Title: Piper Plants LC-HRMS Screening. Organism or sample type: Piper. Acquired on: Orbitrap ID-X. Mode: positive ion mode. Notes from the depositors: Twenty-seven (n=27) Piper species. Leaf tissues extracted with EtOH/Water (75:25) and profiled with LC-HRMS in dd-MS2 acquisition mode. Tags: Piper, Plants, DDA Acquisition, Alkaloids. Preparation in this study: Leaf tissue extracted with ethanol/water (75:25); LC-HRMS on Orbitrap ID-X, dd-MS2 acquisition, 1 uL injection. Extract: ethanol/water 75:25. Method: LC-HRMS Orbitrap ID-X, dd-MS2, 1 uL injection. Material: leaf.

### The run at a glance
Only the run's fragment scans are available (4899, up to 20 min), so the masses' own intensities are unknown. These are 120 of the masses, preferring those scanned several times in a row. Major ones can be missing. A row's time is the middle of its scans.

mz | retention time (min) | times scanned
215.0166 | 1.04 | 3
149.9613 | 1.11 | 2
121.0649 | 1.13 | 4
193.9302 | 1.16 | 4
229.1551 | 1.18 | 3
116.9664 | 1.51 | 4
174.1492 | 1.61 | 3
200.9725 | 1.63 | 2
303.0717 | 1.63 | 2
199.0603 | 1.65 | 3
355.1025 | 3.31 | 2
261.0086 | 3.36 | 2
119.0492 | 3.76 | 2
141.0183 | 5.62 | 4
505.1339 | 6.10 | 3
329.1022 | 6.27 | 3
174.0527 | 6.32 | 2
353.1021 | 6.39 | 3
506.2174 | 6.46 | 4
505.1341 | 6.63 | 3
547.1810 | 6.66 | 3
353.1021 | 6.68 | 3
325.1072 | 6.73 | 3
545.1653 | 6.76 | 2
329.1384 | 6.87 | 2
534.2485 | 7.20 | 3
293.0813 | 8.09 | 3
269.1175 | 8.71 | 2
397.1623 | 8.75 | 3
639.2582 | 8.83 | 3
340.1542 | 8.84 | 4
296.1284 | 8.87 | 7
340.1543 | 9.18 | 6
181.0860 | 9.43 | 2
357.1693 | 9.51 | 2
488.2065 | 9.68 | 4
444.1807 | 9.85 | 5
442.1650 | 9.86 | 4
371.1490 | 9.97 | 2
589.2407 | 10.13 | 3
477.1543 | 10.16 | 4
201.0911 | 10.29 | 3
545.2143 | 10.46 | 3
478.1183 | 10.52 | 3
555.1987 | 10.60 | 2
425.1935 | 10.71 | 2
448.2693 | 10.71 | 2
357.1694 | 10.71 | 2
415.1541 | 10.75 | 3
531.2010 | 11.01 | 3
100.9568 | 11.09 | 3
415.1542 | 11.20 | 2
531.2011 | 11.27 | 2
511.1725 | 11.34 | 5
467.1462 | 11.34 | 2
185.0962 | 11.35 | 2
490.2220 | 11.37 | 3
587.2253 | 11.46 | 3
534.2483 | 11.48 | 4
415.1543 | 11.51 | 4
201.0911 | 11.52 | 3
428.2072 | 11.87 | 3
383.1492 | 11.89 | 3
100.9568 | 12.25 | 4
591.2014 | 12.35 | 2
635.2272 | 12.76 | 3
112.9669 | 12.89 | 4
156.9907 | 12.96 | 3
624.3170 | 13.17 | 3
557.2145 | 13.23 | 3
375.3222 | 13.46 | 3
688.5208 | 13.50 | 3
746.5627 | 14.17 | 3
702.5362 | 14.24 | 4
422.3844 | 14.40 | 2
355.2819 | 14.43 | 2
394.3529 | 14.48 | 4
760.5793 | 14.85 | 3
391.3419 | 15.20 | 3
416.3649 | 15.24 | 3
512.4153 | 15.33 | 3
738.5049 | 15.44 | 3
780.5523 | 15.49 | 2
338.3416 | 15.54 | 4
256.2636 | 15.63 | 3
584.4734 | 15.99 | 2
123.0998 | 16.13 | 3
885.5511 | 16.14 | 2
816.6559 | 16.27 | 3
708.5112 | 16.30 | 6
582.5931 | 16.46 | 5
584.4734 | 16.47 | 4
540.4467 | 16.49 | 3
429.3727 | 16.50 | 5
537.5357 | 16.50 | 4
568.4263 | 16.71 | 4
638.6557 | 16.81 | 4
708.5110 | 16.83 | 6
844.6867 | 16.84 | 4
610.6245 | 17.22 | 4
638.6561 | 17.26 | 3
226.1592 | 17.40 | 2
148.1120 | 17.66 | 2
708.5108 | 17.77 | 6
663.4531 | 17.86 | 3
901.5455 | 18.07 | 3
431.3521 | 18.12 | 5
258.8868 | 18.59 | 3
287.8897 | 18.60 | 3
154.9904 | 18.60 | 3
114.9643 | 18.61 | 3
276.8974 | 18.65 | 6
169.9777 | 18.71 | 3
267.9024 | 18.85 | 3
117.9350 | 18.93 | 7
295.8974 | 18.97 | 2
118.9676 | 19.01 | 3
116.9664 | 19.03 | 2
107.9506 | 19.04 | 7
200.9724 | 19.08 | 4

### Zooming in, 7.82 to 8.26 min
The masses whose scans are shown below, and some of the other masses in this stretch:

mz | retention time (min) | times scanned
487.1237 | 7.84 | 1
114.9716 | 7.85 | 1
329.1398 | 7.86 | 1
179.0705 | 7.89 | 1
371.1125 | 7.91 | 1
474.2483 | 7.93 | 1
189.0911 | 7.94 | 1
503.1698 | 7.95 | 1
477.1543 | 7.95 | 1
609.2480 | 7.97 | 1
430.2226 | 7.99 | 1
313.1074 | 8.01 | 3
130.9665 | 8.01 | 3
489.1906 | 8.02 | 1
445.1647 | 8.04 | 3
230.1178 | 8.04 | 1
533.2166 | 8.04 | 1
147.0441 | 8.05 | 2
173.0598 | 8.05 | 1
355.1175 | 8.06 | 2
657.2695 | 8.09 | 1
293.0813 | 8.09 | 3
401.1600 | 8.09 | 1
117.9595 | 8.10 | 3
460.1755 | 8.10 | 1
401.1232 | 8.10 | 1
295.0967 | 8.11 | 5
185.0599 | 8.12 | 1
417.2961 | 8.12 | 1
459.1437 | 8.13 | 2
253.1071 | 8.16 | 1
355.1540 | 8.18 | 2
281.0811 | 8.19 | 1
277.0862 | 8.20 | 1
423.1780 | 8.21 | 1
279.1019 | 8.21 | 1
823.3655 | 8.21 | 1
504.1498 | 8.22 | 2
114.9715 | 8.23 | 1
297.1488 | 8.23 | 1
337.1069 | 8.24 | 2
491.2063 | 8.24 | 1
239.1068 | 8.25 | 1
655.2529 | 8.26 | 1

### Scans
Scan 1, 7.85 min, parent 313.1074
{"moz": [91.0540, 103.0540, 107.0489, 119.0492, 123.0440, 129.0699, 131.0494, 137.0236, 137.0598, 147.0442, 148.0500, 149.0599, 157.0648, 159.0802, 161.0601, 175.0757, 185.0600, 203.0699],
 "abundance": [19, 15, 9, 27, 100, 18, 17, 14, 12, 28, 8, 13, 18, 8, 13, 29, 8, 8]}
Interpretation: Composition C18H17O5+; not identified further. (p = 0.99).
Assigned peaks: 91.0540 C7H7+; 103.0540 C8H7+; 107.0489 C7H7O+; 119.0492 C8H7O+ (loss of C10H10O4); 123.0440 C7H7O2+ (loss of C11H10O3); 129.0699 C10H9+ (loss of C8H8O5); 131.0494 C9H7O+ (loss of C9H10O4); 137.0236 C7H5O3+ (loss of C11H12O2); 137.0598 C8H9O2+ (loss of C10H8O3); 147.0442 C9H7O2+ (loss of C9H10O3); 149.0599 C9H9O2+ (loss of C9H8O3); 157.0648 C11H9O+ (loss of C7H8O4); 159.0802 C11H11O+ (loss of C7H6O4); 161.0601 C10H9O2+ (loss of C8H8O3); 175.0757 C11H11O2+ (loss of C7H6O3); 185.0600 C12H9O2+ (loss of C6H8O3); 203.0699 C12H11O3+ (loss of C6H6O2)

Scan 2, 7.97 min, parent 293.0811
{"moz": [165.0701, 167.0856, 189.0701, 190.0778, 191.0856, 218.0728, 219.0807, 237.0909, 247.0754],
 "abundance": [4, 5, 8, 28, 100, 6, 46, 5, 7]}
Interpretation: Composition C18H13O4+; not identified further. (p = 0.99).
Assigned peaks: 165.0701 C13H9+ (loss of C5H4O4); 189.0701 C15H9+ (loss of C3H4O4); 190.0778 C15H10+•; 191.0856 C15H11+ (loss of C3H2O4); 219.0807 C16H11O+ (loss of C2H2O3); 237.0909 C16H13O2+ (loss of C2O2); 247.0754 C17H11O2+ (loss of CH2O2)

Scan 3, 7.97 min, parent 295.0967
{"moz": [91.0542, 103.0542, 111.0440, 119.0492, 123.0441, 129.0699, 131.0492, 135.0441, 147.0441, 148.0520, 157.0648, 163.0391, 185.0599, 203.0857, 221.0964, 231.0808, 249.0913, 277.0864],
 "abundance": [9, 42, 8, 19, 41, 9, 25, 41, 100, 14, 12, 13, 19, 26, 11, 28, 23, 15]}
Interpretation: Composition C18H15O4+; not identified further. (p = 0.99).
Assigned peaks: 91.0542 C7H7+; 103.0542 C8H7+ (loss of C10H8O4); 111.0440 C6H7O2+ (loss of C12H8O2); 119.0492 C8H7O+ (loss of C10H8O3); 123.0441 C7H7O2+ (loss of C11H8O2); 129.0699 C10H9+ (loss of C8H6O4); 131.0492 C9H7O+ (loss of C9H8O3); 135.0441 C8H7O2+ (loss of C10H8O2); 147.0441 C9H7O2+ (loss of C9H8O2); 148.0520 C9H8O2+•; 157.0648 C11H9O+ (loss of C7H6O3); 163.0391 C9H7O3+ (loss of C9H8O); 185.0599 C12H9O2+ (loss of C6H6O2); 203.0857 C16H11+ (loss of C2H4O4); 221.0964 C16H13O+ (loss of C2H2O3); 231.0808 C17H11O+ (loss of CH2O2 + H2O); 249.0913 C17H13O2+ (loss of CH2O2); 277.0864 C18H13O3+ (loss of H2O)

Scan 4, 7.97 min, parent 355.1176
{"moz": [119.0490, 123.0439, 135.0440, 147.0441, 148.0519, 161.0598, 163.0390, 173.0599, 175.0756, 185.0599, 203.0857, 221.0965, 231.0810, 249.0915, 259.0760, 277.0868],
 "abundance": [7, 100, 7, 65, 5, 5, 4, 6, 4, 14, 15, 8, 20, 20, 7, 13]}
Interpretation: Composition C20H19O6+; not identified further. (p = 0.99).
Assigned peaks: 119.0490 C8H7O+; 123.0439 C7H7O2+; 135.0440 C8H7O2+; 147.0441 C9H7O2+; 161.0598 C10H9O2+ (loss of C10H10O4); 163.0390 C9H7O3+ (loss of C11H12O3); 173.0599 C11H9O2+ (loss of C9H10O4); 175.0756 C11H11O2+ (loss of C9H8O4); 185.0599 C12H9O2+ (loss of C8H10O4); 203.0857 C16H11+ (loss of C4H8O6); 221.0965 C16H13O+ (loss of C4H6O5); 231.0810 C17H11O+ (loss of C3H8O5); 249.0915 C17H13O2+ (loss of C3H6O4)

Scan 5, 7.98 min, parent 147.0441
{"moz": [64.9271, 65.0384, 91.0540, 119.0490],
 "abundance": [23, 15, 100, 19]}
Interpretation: Composition C9H7O2+; not identified further. (p = 1.00).
Assigned peaks: 65.0384 C5H5+ (loss of C4H2O2); 91.0540 C7H7+ (loss of C2O2); 119.0490 C8H7O+ (loss of CO)

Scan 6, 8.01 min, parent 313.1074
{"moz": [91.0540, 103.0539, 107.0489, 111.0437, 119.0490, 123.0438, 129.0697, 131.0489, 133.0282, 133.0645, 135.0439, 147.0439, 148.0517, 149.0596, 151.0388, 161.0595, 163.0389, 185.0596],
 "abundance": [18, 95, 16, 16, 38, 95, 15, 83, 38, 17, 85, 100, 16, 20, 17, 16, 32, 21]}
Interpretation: Composition C18H17O5+; not identified further. (p = 1.00).
Assigned peaks: 91.0540 C7H7+; 103.0539 C8H7+; 107.0489 C7H7O+; 111.0437 C6H7O2+; 119.0490 C8H7O+ (loss of C10H10O4); 123.0438 C7H7O2+ (loss of C11H10O3); 129.0697 C10H9+ (loss of C8H8O5); 131.0489 C9H7O+ (loss of C9H10O4); 133.0282 C8H5O2+ (loss of C10H12O3); 133.0645 C9H9O+ (loss of C9H8O4); 135.0439 C8H7O2+ (loss of C10H10O3); 147.0439 C9H7O2+ (loss of C9H10O3); 148.0517 C9H8O2+•; 149.0596 C9H9O2+ (loss of C9H8O3); 151.0388 C8H7O3+ (loss of C10H10O2); 161.0595 C10H9O2+ (loss of C8H8O3); 163.0389 C9H7O3+ (loss of C9H10O2); 185.0596 C12H9O2+ (loss of C6H8O3)

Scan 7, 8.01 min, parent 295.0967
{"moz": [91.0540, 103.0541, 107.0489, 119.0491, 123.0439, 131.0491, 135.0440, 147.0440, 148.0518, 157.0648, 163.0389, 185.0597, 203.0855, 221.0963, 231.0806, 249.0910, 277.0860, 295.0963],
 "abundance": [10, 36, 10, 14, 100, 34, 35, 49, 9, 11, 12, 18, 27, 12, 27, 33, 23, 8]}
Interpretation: Composition C18H15O4+; not identified further. (p = 0.99).
Assigned peaks: 91.0540 C7H7+; 103.0541 C8H7+ (loss of C10H8O4); 107.0489 C7H7O+ (loss of C11H8O3); 119.0491 C8H7O+ (loss of C10H8O3); 123.0439 C7H7O2+ (loss of C11H8O2); 131.0491 C9H7O+ (loss of C9H8O3); 135.0440 C8H7O2+ (loss of C10H8O2); 147.0440 C9H7O2+ (loss of C9H8O2); 157.0648 C11H9O+ (loss of C7H6O3); 163.0389 C9H7O3+ (loss of C9H8O); 185.0597 C12H9O2+ (loss of C6H6O2); 203.0855 C16H11+ (loss of C2H4O4); 221.0963 C16H13O+ (loss of C2H2O3); 231.0806 C17H11O+ (loss of CH2O2 + H2O); 249.0910 C17H13O2+ (loss of CH2O2); 277.0860 C18H13O3+ (loss of H2O); 295.0963 precursor

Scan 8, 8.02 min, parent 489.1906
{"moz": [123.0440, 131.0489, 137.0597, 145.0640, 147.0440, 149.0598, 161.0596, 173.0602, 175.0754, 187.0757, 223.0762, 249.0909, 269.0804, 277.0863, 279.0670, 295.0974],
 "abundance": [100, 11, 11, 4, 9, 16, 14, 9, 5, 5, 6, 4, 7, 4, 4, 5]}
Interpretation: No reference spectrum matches. No confident formula. Small ions: 137.0597 C8H9O2+, 123.0440 C7H7O2+.

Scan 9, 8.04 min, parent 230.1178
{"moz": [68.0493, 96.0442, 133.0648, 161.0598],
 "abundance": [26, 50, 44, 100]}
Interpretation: C14H16NO2+; most likely C14H15NO2 as [M+H]+. No structure assigned. (p = 0.98).
Assigned peaks: 68.0493 C4H6N+ (loss of C10H10O2); 96.0442 C5H6NO+ (loss of C9H10O); 133.0648 C9H9O+ (loss of C5H7NO); 161.0598 C10H9O2+ (loss of C4H7N)
Candidates for C14H15NO2 [M+H]+, with the chance of each: 0.10 COc1ccc(C=CC(=O)N2CC=CC2)cc1 (in silico); 0.90 something else

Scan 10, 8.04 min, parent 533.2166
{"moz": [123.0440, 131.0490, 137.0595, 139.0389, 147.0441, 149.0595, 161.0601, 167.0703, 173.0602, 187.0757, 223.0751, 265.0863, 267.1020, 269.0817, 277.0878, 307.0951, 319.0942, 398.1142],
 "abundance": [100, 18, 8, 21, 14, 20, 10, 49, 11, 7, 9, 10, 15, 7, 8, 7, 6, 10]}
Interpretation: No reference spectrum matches. No confident formula. Small ions: 167.0703 C9H11O3+, 139.0389 C7H7O3+, 123.0440 C7H7O2+.

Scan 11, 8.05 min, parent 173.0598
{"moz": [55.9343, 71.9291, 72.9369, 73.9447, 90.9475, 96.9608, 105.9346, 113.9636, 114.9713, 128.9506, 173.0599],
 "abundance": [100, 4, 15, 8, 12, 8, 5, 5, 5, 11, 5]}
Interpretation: Best ion formula, uncertain: C11H9O2+. This ion alone may not settle the call. Much of the strong signal is not assigned to this ion.

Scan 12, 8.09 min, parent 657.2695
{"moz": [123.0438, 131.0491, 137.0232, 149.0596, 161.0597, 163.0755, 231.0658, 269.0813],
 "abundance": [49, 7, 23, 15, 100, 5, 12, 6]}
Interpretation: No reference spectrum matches. Ranked ion formulas (unconfirmed): C38H41O10+ 0.69. Top candidate: [M+H]+ of C38H40O10. Under C38H41O10+: assigned product ions: 269.0813 C16H13O4+, 231.0658 C13H11O4+, 163.0755 C10H11O2+, 161.0597 C10H9O2+, 149.0596 C9H9O2+, 137.0232 C7H5O3+, 131.0491 C9H7O+, 123.0438 C7H7O2+.

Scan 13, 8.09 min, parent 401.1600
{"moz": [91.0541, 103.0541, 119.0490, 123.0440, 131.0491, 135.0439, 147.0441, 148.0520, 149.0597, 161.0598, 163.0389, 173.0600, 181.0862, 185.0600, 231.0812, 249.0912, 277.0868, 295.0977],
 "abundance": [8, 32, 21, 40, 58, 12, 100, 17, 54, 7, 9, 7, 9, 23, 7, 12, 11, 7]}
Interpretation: C22H25O7+; most likely C22H24O7 as [M+H]+. No structure assigned. (p = 0.88).
Assigned peaks: 91.0541 C7H7+; 103.0541 C8H7+; 119.0490 C8H7O+; 123.0440 C7H7O2+; 131.0491 C9H7O+; 135.0439 C8H7O2+; 147.0441 C9H7O2+; 148.0520 C9H8O2+•; 149.0597 C9H9O2+; 161.0598 C10H9O2+; 163.0389 C9H7O3+; 173.0600 C11H9O2+; 181.0862 C10H13O3+; 185.0600 C12H9O2+; 249.0912 C17H13O2+ (loss of C5H12O5)

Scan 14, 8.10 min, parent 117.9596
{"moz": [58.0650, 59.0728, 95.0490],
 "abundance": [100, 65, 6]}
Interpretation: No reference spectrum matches. No confident formula.

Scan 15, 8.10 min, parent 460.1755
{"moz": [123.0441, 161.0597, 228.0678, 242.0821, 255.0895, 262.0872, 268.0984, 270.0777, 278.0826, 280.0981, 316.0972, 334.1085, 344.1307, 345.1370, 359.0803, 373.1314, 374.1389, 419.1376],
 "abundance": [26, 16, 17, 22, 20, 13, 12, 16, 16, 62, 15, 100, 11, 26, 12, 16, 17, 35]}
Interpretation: Best ion formula, uncertain: C27H26NO6+. This ion alone may not settle the call.

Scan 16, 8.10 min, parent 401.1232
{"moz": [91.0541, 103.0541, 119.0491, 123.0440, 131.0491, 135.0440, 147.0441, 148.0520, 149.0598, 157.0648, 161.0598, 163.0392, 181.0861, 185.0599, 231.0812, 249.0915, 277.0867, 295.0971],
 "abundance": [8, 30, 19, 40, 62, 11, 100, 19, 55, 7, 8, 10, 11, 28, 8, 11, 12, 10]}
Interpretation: C21H21O8+; most likely C21H20O8 as [M+H]+. No structure assigned. (p = 0.89).
Assigned peaks: 91.0541 C7H7+; 103.0541 C8H7+; 119.0491 C8H7O+; 123.0440 C7H7O2+; 131.0491 C9H7O+; 135.0440 C8H7O2+; 147.0441 C9H7O2+; 148.0520 C9H8O2+•; 149.0598 C9H9O2+; 157.0648 C11H9O+; 161.0598 C10H9O2+; 163.0392 C9H7O3+; 181.0861 C10H13O3+; 185.0599 C12H9O2+; 231.0812 C17H11O+ (loss of C4H10O7); 249.0915 C17H13O2+ (loss of C4H8O6); 295.0971 C18H15O4+ (loss of C3H6O4)

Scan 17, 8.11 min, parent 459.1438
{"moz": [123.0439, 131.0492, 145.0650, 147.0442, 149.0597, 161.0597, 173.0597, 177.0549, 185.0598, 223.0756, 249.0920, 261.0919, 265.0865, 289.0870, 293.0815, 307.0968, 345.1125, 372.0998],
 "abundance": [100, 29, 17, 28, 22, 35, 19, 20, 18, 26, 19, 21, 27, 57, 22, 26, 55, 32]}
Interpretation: C27H23O7+; most likely C27H22O7 as [M+H]+. No structure assigned. (p = 0.76).
Assigned peaks: 123.0439 C7H7O2+; 131.0492 C9H7O+; 145.0650 C10H9O+; 147.0442 C9H7O2+; 149.0597 C9H9O2+; 161.0597 C10H9O2+; 173.0597 C11H9O2+; 177.0549 C10H9O3+; 185.0598 C12H9O2+; 223.0756 C15H11O2+; 265.0865 C17H13O3+ (loss of C10H10O4); 293.0815 C18H13O4+ (loss of C9H10O3); 307.0968 C19H15O4+ (loss of C8H8O3); 345.1125 C22H17O4+ (loss of C5H6O3); 372.0998 C23H16O5+•

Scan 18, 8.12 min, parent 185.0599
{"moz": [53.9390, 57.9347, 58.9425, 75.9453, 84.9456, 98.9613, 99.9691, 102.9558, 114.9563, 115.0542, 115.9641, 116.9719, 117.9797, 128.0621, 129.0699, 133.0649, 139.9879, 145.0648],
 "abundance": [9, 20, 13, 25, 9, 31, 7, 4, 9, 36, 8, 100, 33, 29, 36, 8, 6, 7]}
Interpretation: Best ion formula, uncertain: C12H9O2+. May be an in-source fragment. Much of the strong signal is not assigned to this ion.

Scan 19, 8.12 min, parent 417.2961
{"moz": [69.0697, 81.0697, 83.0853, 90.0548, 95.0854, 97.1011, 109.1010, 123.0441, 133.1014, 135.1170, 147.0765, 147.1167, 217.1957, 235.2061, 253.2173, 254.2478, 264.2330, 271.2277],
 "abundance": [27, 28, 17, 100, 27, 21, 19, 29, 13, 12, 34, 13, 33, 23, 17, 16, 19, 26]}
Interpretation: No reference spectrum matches. No confident formula. Small ions: 147.1167 C11H15+, 147.0765 C5H11N2O3+, 135.1170 C10H15+, 133.1014 C10H13+, 123.0441 C7H7O2+, 109.1010 C8H13+, 97.1011 C7H13+, 95.0854 C7H11+, 90.0548 C3H8NO2+, 83.0853 C6H11+, 81.0697 C6H9+, 69.0697 C5H9+.

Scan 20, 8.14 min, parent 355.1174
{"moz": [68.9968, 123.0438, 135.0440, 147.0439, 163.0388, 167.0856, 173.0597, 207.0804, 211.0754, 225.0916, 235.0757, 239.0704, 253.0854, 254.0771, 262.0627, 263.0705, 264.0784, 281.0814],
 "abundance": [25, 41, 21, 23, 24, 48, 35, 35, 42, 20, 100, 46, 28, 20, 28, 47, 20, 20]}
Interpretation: C20H19O6+; most likely C20H18O6 as [M+H]+. No structure assigned. (p = 0.95).
Assigned peaks: 68.9968 C3HO2+; 123.0438 C7H7O2+; 135.0440 C8H7O2+; 147.0439 C9H7O2+; 163.0388 C9H7O3+ (loss of C11H12O3); 167.0856 C13H11+ (loss of C7H8O6); 173.0597 C11H9O2+ (loss of C9H10O4); 207.0804 C15H11O+ (loss of C5H8O5); 211.0754 C14H11O2+ (loss of C6H8O4); 225.0916 C15H13O2+ (loss of C5H6O4); 235.0757 C16H11O2+ (loss of C4H8O4); 239.0704 C15H11O3+ (loss of C5H8O3); 253.0854 C16H13O3+ (loss of C4H6O3); 262.0627 C17H10O3+•; 263.0705 C17H11O3+ (loss of C3H8O3); 264.0784 C17H12O3+•; 281.0814 C17H13O4+ (loss of C3H6O2)

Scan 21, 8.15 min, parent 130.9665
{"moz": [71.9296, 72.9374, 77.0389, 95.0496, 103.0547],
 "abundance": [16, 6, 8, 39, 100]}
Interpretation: Likely inorganic or metal-containing ion. A better scan would help confirm this. (p = 0.78)

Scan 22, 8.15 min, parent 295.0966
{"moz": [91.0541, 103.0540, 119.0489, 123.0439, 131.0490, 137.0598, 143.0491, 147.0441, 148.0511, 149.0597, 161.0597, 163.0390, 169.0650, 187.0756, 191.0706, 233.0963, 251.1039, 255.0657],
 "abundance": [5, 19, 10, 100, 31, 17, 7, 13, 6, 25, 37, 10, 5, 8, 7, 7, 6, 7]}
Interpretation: Composition C18H15O4+; not identified further. May be an in-source fragment. (p = 0.96).
Assigned peaks: 91.0541 C7H7+; 103.0540 C8H7+ (loss of C10H8O4); 119.0489 C8H7O+ (loss of C10H8O3); 123.0439 C7H7O2+ (loss of C11H8O2); 131.0490 C9H7O+ (loss of C9H8O3); 137.0598 C8H9O2+ (loss of C10H6O2); 143.0491 C10H7O+ (loss of C8H8O3); 147.0441 C9H7O2+ (loss of C9H8O2); 149.0597 C9H9O2+ (loss of C9H6O2); 161.0597 C10H9O2+ (loss of C8H6O2); 163.0390 C9H7O3+ (loss of C9H8O); 169.0650 C12H9O+ (loss of C6H6O3); 187.0756 C12H11O2+ (loss of C6H4O2); 191.0706 C11H11O3+ (loss of C7H4O); 233.0963 C17H13O+ (loss of CH2O3); 255.0657 C15H11O4+ (loss of C3H4)

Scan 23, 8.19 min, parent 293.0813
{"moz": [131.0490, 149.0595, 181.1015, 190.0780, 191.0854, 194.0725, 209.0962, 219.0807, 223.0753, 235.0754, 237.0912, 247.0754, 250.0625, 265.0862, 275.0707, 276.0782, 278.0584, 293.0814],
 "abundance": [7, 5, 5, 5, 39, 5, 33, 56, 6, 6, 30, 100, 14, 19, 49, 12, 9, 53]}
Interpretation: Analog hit: Dihydrotanshinone i | Cc1cccc2c3c(ccc12)C1=C(C(=O)C3=O)C(C)CO1 | [M+H]+ | delta +13.9793 | +O -H2. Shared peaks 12, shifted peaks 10. Likely C18H12O4, observed as [M+H]+. The link is tentative.
Assigned peaks: 191.0854 C15H11+ (loss of C3H2O4); 209.0962 C15H13O+ (loss of C3O3); 219.0807 C16H11O+ (loss of C2H2O3); 223.0753 C15H11O2+ (loss of C3H2O2); 237.0912 C16H13O2+ (loss of C2O2); 247.0754 C17H11O2+ (loss of CH2O2); 250.0625 C16H10O3+•; 265.0862 C17H13O3+ (loss of CO); 275.0707 C18H11O3+ (loss of H2O); 276.0782 C18H12O3+•; 293.0814 precursor

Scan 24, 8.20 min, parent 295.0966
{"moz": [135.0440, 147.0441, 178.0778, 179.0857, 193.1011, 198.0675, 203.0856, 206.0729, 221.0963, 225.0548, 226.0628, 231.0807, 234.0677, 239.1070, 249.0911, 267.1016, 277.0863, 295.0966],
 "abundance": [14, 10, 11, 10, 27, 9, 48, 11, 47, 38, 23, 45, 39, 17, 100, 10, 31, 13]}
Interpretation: Composition C18H15O4+; not identified further. May be an in-source fragment. (p = 1.00).
Assigned peaks: 135.0440 C8H7O2+ (loss of C10H8O2); 147.0441 C9H7O2+ (loss of C9H8O2); 178.0778 C14H10+•; 179.0857 C14H11+ (loss of C4H4O4); 193.1011 C15H13+ (loss of C3H2O4); 203.0856 C16H11+ (loss of C2H4O4); 206.0729 C15H10O+•; 221.0963 C16H13O+ (loss of C2H2O3); 225.0548 C14H9O3+ (loss of C4H6O); 226.0628 C14H10O3+•; 231.0807 C17H11O+ (loss of CH2O2 + H2O); 234.0677 C16H10O2+•; 239.1070 C16H15O2+ (loss of C2O2); 249.0911 C17H13O2+ (loss of CH2O2); 267.1016 C17H15O3+ (loss of CO); 277.0863 C18H13O3+ (loss of H2O); 295.0966 precursor

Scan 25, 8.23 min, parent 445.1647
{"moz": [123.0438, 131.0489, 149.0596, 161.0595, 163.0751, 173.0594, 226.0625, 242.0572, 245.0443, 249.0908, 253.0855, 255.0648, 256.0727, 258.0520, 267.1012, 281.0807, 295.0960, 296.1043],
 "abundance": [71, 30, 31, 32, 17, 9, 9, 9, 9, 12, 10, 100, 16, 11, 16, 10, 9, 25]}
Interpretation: C27H25O6+; most likely C27H24O6 as [M+H]+. No structure assigned. (p = 0.80).
Assigned peaks: 123.0438 C7H7O2+; 131.0489 C9H7O+; 149.0596 C9H9O2+; 161.0595 C10H9O2+; 163.0751 C10H11O2+; 173.0594 C11H9O2+; 245.0443 C13H9O5+; 249.0908 C17H13O2+ (loss of C10H12O4); 253.0855 C16H13O3+ (loss of C11H12O3); 255.0648 C15H11O4+ (loss of C12H14O2); 256.0727 C15H12O4+•; 258.0520 C14H10O5+•; 267.1012 C17H15O3+ (loss of C10H10O3); 281.0807 C17H13O4+ (loss of C10H12O2); 295.0960 C18H15O4+ (loss of C9H10O2); 296.1043 C18H16O4+•

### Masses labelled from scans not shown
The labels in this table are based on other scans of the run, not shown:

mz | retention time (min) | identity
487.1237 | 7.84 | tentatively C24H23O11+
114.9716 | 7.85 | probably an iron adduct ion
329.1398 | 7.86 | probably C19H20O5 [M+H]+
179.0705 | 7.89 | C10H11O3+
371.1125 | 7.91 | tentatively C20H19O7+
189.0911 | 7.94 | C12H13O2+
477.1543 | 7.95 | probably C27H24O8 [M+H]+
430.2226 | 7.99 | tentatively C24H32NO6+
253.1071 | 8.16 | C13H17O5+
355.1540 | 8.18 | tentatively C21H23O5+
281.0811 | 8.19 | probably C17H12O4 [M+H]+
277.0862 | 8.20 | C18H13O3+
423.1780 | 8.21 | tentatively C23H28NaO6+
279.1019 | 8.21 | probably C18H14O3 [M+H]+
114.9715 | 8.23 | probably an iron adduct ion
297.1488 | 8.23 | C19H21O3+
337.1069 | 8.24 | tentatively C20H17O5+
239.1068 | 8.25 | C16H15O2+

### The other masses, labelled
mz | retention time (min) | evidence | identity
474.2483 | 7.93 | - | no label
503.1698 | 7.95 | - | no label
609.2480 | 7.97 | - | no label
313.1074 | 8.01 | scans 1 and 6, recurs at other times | C18H17O5+ (perhaps background, or a peak's tail)
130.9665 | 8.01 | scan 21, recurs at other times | probably an inorganic or metal-containing ion (perhaps background, or a peak's tail)
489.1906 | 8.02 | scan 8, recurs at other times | no label (perhaps background, or a peak's tail)
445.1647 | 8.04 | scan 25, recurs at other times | probably C27H24O6 [M+H]+ (perhaps background, or a peak's tail)
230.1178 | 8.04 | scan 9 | probably C14H15NO2 [M+H]+
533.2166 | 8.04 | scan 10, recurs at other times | no label (perhaps background, or a peak's tail)
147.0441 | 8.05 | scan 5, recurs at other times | C9H7O2+ (perhaps background, or a peak's tail)
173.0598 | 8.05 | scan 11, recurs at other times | tentatively C11H9O2+ (the spectrum may be mixed) (perhaps background, or a peak's tail)
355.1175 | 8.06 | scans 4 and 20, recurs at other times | probably C20H18O6 [M+H]+ (perhaps background, or a peak's tail)
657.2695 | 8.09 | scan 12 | no label
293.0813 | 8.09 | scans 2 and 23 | probably C18H12O4 [M+H]+
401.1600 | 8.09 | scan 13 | probably C22H24O7 [M+H]+
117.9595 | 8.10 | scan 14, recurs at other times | no label (perhaps background, or a peak's tail)
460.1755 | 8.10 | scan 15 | tentatively C27H26NO6+
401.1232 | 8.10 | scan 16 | probably C21H20O8 [M+H]+
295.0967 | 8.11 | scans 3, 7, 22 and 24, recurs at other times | C18H15O4+ (perhaps background, or a peak's tail)
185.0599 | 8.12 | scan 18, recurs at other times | tentatively C12H9O2+ (the spectrum may be mixed) (perhaps background, or a peak's tail)
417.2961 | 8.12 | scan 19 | no label
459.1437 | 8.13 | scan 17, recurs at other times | probably C27H22O7 [M+H]+ (perhaps background, or a peak's tail)
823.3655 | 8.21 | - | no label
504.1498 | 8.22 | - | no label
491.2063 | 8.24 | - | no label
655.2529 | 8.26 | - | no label